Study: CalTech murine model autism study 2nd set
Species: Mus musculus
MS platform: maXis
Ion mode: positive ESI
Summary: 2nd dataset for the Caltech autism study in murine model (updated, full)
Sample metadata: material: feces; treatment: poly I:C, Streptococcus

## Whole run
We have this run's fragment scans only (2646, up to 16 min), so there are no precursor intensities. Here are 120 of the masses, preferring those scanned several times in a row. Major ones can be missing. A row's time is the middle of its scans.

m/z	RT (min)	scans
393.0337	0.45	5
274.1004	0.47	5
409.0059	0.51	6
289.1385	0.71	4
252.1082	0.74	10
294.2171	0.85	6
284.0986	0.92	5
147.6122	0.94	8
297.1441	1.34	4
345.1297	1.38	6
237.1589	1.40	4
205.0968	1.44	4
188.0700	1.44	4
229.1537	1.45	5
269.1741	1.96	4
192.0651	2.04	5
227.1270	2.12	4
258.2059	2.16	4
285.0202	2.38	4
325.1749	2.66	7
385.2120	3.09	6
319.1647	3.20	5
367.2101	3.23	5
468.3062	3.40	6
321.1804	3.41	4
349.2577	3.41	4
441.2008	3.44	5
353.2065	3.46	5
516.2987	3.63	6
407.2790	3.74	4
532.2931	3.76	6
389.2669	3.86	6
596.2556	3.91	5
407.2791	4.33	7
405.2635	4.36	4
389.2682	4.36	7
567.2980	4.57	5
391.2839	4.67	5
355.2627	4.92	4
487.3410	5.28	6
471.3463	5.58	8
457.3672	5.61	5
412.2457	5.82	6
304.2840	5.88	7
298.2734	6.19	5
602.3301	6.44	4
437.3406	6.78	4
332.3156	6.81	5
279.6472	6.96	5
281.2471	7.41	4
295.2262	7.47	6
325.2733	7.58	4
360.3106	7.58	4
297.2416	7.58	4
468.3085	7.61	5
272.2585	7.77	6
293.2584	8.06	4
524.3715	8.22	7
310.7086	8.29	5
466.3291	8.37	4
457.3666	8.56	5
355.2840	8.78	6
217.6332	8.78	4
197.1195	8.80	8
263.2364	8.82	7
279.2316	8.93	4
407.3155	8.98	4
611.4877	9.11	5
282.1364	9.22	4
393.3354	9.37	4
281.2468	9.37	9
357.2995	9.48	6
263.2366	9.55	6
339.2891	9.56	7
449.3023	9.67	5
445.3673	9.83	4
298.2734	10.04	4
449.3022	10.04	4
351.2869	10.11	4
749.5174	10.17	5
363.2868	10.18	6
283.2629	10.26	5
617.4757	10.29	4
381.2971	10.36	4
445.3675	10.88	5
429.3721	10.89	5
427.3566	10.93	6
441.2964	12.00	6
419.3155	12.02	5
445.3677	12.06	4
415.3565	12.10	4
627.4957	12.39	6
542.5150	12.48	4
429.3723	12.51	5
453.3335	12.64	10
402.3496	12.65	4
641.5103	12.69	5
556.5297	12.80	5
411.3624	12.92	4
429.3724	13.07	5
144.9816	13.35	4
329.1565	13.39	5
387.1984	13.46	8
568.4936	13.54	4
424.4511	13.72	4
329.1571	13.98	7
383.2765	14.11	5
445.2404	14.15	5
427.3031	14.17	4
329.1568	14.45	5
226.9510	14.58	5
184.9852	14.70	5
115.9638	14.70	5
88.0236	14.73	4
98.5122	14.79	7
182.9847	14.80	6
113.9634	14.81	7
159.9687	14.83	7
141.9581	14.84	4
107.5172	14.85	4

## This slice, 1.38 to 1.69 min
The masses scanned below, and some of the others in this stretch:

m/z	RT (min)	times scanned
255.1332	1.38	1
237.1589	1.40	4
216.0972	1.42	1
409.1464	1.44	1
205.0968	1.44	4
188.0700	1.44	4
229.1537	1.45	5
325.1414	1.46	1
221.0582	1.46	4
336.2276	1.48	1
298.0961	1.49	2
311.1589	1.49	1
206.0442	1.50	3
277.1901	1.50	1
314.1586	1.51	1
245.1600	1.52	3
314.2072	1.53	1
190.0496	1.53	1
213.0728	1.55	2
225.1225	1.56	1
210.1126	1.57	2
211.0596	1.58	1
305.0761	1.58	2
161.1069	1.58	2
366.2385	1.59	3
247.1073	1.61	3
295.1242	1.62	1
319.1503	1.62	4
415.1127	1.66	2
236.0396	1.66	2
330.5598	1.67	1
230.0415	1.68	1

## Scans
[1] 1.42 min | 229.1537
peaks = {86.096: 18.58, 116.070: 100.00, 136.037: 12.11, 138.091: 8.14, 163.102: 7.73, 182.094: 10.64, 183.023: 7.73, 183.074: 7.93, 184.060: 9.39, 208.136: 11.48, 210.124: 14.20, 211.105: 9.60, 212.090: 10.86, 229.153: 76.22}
Ion C11H21N2O3+, likely [M+H]+ of C11H20N2O3; structure open. Class: Carboxylic acids and derivatives.
Fragment ions:
- 229.153 precursor
- 182.094 C10H14O3+•
- 138.091 C8H12NO+
- 116.070 C5H10NO2+
- 86.096 C5H12N+

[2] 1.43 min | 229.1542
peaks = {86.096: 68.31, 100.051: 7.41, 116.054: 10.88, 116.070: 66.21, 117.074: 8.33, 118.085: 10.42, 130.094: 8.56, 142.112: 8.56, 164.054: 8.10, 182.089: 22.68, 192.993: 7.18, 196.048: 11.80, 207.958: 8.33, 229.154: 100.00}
Ion C11H21N2O3+, likely [M+H]+ of C11H20N2O3; structure open. Class: Carboxylic acids and derivatives.
Possible structures for C11H20N2O3 [M+H]+ (probability):
- 20% Leucylproline, CC(C)CC(N)C(=O)N1CCCC1C(=O)O
- 12% H-Ile-Pro-OH, CCC(C)C(N)C(=O)N1CCCC1C(=O)O
- 68% something else
Fragment ions:
- 229.154 precursor
- 116.070 C5H10NO2+
- 86.096 C5H12N+

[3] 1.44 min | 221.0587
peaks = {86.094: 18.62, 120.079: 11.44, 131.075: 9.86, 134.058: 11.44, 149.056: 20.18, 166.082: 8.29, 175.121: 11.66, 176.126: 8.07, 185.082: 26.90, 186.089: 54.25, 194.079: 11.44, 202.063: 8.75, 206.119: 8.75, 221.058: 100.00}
Composition C10H10ClN4+; not identified further. This scan alone may not settle the call.

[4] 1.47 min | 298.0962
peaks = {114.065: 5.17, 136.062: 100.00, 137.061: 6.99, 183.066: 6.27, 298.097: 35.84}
Ion C11H16N5O3S+, likely [M+H]+ of C11H15N5O3S; structure open.
Possible structures for C11H15N5O3S [M+H]+ (probability):
- 26% 5'-methylthioadenosine, CSCC1OC(n2cnc3c(N)ncnc32)C(O)C1O
- 3% CC1(n2cnc3c(N)ncnc32)OC(CO)C(O)C1S
- 71% something else
Fragment ions:
- 298.097 precursor
- 183.066 C10H7N4+
- 136.062 C5H6N5+
- 114.065 C4H8N3O+

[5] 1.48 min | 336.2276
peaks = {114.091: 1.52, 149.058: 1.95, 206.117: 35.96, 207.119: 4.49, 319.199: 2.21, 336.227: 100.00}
Ion C18H30N3O3+, likely [M+H]+ of C18H29N3O3; structure open. Class: Phenols.
Possible structures for C18H29N3O3 [M+H]+ (probability):
- 22% CC(=O)NCCCCNCCCNC(=O)CCc1ccc(O)cc1 (in silico)
- 78% something else
Fragment ions:
- 336.227 precursor
- 206.117 C12H16NO2+
- 114.091 C6H12NO+

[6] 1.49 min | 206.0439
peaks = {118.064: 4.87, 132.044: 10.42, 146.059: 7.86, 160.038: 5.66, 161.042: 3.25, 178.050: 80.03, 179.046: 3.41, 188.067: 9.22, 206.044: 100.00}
Ion C10H8NO4+, likely [M+H]+ of C10H7NO4; structure open. Class: Quinolines and derivatives.
Possible structures for C10H7NO4 [M+H]+ (probability):
- 26% xanthurenic acid, O=C(O)c1cc(O)c2cccc(O)c2n1
- 5% 6-hydroxykynurenic acid, O=C(O)c1cc(=O)c2cc(O)ccc2[nH]1
- 69% something else
Fragment ions:
- 206.044 precursor
- 178.050 C9H8NO3+
- 160.038 C9H6NO2+
- 132.044 C8H6NO+
- 118.064 C8H8N+

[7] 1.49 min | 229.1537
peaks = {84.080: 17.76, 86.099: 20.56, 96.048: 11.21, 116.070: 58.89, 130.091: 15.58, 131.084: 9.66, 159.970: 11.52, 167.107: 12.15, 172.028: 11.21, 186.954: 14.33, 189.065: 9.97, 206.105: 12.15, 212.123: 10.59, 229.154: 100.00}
Best ion formula, uncertain: C11H21N2O3+.

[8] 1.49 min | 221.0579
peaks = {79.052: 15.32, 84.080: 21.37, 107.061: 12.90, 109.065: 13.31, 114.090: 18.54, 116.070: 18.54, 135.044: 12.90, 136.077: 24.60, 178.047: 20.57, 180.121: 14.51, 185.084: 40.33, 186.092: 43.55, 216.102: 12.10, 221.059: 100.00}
Composition C10H10ClN4+; not identified further. This scan alone may not settle the call.

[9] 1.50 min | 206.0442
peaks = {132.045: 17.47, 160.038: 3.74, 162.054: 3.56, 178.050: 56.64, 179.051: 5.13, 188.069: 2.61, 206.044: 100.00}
Ion C10H8NO4+, likely [M+H]+ of C10H7NO4; structure open. Class: Quinolines and derivatives. This scan alone may not settle the call.
Possible structures for C10H7NO4 [M+H]+ (probability):
- 23% xanthurenic acid, O=C(O)c1cc(O)c2cccc(O)c2n1
- 4% 6-hydroxykynurenic acid, O=C(O)c1cc(=O)c2cc(O)ccc2[nH]1
- 73% something else
Fragment ions:
- 206.044 precursor
- 178.050 C9H8NO3+
- 160.038 C9H6NO2+
- 132.045 C8H6NO+

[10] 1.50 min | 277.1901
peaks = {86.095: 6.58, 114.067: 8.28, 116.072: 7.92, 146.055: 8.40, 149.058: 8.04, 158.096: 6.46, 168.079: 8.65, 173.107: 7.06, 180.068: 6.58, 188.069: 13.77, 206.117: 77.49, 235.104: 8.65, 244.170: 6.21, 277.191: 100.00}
Formula candidates: C16H25N2O2+ 0.16. Small ions: 173.107 C11H13N2+, 158.096 C11H12N+.

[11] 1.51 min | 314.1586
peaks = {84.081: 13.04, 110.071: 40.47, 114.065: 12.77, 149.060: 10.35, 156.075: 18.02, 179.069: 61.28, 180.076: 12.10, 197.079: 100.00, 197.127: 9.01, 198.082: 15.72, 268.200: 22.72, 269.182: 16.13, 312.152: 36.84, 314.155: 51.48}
Small ions: 110.071 C5H8N3+, 84.081 C5H10N+.

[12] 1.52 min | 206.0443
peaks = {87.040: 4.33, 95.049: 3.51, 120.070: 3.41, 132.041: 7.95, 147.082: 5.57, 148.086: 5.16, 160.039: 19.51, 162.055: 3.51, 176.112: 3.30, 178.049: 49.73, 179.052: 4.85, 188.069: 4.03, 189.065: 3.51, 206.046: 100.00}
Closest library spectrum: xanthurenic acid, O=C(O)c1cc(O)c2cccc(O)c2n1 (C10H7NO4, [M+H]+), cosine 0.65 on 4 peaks; too weak to name it. Formula candidates: C10H8NO4+ 0.92. The first would be C10H7NO4 as [M+H]+. Assuming C10H8NO4+: fragment formulas: 178.049 C9H8NO3+, 162.055 C9H8NO2+, 160.039 C9H6NO2+. Mass differences fit CO to 178.049, CH2O2 to 160.039.

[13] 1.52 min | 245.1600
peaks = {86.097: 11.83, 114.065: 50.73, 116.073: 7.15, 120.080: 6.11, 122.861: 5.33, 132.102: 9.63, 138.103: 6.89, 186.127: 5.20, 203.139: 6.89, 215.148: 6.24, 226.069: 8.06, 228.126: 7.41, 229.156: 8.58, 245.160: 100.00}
Ion C10H21N4O3+, likely [M+H]+ of C10H20N4O3; structure open. This scan alone may not settle the call.
Fragment ions:
- 245.160 precursor
- 203.139 C9H19N2O3+
- 138.103 C7H12N3+
- 132.102 C6H14NO2+
- 120.080 C8H10N+
- 114.065 C4H8N3O+

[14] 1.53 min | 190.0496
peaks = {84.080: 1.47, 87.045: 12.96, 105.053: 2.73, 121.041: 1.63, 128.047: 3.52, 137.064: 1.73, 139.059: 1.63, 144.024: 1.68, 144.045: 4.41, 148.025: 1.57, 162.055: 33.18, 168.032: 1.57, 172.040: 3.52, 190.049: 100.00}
Ion C10H8NO3+, likely [M+H]+ of C10H7NO3; structure open.
Possible structures for C10H7NO3 [M+H]+ (probability):
- 9% 8-hydroxy-2-quinolinecarboxylic acid, O=C(O)c1ccc2cccc(O)c2n1
- 5% Kynurenic acid, O=C(O)c1cc(=O)c2ccccc2[nH]1
- 86% something else
Fragment ions:
- 190.049 precursor
- 172.040 C10H6NO2+
- 162.055 C9H8NO2+
- 144.045 C9H6NO+

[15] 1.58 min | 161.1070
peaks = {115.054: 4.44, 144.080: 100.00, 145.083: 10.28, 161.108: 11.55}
Ion C10H13N2+, likely [M+H]+ of C10H12N2; structure open. Class: Indoles and derivatives.
Possible structures for C10H12N2 [M+H]+ (probability):
- 20% Tryptamine, NCCc1c[nH]c2ccccc12
- 80% something else
Fragment ions:
- 161.108 precursor
- 144.080 C10H10N+
- 115.054 C9H7+

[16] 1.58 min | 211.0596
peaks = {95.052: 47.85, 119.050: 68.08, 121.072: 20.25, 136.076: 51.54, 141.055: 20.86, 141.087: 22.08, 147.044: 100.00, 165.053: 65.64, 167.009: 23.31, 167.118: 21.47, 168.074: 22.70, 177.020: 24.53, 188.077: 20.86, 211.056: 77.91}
Mass differences fit CH2O2 + H2O to 147.044. Small ions: 141.055 C7H9O3+.

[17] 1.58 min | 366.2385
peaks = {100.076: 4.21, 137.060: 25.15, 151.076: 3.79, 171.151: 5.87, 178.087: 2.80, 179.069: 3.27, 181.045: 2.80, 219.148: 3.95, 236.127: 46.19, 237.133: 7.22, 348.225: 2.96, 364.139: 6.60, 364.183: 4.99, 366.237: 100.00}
Best ion formula, uncertain: C19H32N3O4+.
Possible structures for C19H31N3O4 [M+H]+ (probability):
- 14% CCCCNc1cc(OC)c(OC)cc1C(=O)NC(C(N)=O)C(C)CC
- 86% something else
Fragment ions:
- 366.237 precursor
- 236.127 C13H18NO3+
- 179.069 C10H11O3+
- 178.087 C10H12NO2+
- 151.076 C9H11O2+
- 137.060 C8H9O2+
- 100.076 C5H10NO+

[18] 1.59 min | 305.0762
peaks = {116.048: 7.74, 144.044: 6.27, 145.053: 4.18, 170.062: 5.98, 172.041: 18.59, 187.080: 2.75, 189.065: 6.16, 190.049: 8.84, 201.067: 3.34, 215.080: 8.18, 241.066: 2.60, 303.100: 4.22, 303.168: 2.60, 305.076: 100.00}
Best ion formula, uncertain: C14H13N2O6+. This spectrum alone may not be enough to confirm it.

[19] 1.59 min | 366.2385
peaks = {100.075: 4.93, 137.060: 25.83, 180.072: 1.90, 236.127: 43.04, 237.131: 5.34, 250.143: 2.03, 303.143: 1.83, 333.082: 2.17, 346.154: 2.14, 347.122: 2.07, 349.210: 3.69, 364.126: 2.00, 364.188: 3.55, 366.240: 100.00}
Best ion formula, uncertain: C19H32N3O4+. This scan alone may not settle the call.
Possible structures for C19H31N3O4 [M+H]+ (probability):
- 10% CCCCNc1cc(OC)c(OC)cc1C(=O)NC(C(N)=O)C(C)CC
- 90% something else
Fragment ions:
- 366.240 precursor
- 250.143 C14H20NO3+
- 236.127 C13H18NO3+
- 137.060 C8H9O2+
- 100.075 C5H10NO+

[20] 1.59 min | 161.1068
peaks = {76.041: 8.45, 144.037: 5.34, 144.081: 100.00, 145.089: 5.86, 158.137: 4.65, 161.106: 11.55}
Tentatively Tryptamine, NCCc1c[nH]c2ccccc12 (C10H12N2, [M+H]+). This scan alone may not settle the call.
Possible structures for C10H12N2 [M+H]+ (probability):
- 64% Tryptamine, NCCc1c[nH]c2ccccc12
- 36% something else
Fragment ions:
- 161.106 precursor
- 144.081 C10H10N+

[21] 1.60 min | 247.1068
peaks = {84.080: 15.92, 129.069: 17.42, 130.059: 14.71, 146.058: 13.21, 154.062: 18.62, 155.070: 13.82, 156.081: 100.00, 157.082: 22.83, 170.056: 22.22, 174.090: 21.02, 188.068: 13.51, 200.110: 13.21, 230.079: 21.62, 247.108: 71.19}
Best ion formula, uncertain: C13H15N2O3+.

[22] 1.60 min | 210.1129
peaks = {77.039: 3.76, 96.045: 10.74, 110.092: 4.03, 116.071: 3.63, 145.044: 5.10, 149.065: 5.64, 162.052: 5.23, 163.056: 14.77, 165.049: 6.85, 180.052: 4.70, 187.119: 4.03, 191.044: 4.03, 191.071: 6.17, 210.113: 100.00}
Best ion formula, uncertain: C11H16NO3+. This scan alone may not settle the call.

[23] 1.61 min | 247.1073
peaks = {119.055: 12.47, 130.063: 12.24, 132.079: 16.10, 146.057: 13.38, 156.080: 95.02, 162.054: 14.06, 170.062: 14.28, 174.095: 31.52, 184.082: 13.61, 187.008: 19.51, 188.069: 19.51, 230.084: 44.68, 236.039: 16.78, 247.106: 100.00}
Composition C13H15N2O3+; not identified further.

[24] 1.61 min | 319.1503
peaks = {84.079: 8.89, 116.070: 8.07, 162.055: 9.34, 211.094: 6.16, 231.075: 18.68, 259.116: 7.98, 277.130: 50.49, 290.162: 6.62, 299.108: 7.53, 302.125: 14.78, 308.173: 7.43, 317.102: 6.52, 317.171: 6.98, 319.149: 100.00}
Best ion formula, uncertain: C14H19N6O3+. This scan alone may not settle the call.
Fragment ions:
- 319.149 precursor
- 302.125 C14H16N5O3+
- 277.130 C13H17N4O3+
- 231.075 C12H11N2O3+
- 211.094 C7H11N6O2+
- 162.055 C9H8NO2+
- 116.070 C5H10NO2+

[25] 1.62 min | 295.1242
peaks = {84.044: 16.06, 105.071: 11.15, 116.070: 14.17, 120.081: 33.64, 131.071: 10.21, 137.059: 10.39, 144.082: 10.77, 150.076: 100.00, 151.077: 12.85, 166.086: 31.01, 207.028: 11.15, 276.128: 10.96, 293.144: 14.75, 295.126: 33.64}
Formula candidates: C9H19N4O7+ 0.18. Small ions: 120.081 C8H10N+, 116.070 C5H10NO2+, 84.044 C4H6NO+.

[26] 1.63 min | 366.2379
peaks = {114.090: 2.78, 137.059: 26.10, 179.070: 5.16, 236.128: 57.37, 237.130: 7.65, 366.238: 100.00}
Best ion formula, uncertain: C19H32N3O4+. This scan alone may not settle the call.
Possible structures for C19H31N3O4 [M+H]+ (probability):
- 10% CCCCNc1cc(OC)c(OC)cc1C(=O)NC(C(N)=O)C(C)CC
- 90% something else
Fragment ions:
- 366.238 precursor
- 236.128 C13H18NO3+
- 179.070 C10H11O3+
- 137.059 C8H9O2+
- 114.090 C6H12NO+

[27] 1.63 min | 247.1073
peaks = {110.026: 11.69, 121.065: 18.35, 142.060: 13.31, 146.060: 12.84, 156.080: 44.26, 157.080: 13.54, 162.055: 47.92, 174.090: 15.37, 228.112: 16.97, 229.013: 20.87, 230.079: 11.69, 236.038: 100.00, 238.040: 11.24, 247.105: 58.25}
Small ions: 121.065 C8H9O+.

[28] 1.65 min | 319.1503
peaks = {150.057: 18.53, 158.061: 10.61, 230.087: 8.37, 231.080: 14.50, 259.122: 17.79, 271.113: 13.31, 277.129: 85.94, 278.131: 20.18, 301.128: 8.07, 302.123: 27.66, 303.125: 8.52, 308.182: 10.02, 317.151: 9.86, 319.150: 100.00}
Best ion formula, uncertain: C14H19N6O3+. This scan alone may not settle the call.

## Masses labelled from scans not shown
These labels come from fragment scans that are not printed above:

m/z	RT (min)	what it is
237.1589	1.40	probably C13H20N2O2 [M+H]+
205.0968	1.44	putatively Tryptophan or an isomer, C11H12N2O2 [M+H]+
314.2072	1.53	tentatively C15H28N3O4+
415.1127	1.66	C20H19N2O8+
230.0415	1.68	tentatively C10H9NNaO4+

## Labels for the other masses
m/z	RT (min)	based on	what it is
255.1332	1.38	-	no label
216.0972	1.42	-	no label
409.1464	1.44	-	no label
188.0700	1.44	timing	probably [M+H-NH3]+ of the molecule that gives 205.0968 (putatively Tryptophan or an isomer)
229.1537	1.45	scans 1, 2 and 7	probably C11H20N2O3 [M+H]+
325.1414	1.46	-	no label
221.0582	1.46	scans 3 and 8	probably C10H10ClN4+
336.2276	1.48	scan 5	probably C18H29N3O3 [M+H]+
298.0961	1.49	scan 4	probably C11H15N5O3S [M+H]+
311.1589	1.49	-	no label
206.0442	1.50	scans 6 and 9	probably C10H7NO4 [M+H]+
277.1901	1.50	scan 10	no label
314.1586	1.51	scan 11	no label
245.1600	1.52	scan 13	probably C10H20N4O3 [M+H]+
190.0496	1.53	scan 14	probably C10H7NO3 [M+H]+
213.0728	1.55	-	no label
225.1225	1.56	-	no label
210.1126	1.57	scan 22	tentatively C11H16NO3+
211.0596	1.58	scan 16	no label
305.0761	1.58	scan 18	tentatively C14H13N2O6+
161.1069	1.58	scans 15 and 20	tentatively Tryptamine, C10H12N2 [M+H]+
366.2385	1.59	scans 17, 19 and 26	tentatively C19H32N3O4+
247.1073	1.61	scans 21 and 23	tentatively C13H15N2O3+
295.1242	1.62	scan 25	no label
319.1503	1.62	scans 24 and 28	tentatively C14H19N6O3+
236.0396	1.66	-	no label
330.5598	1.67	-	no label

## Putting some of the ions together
- At 1.44 min, 2 masses probably come from one molecule, putatively Tryptophan or an isomer (C11H12N2O2): 205.0968 [M+H]+ and 188.0700 [M+H-NH3]+.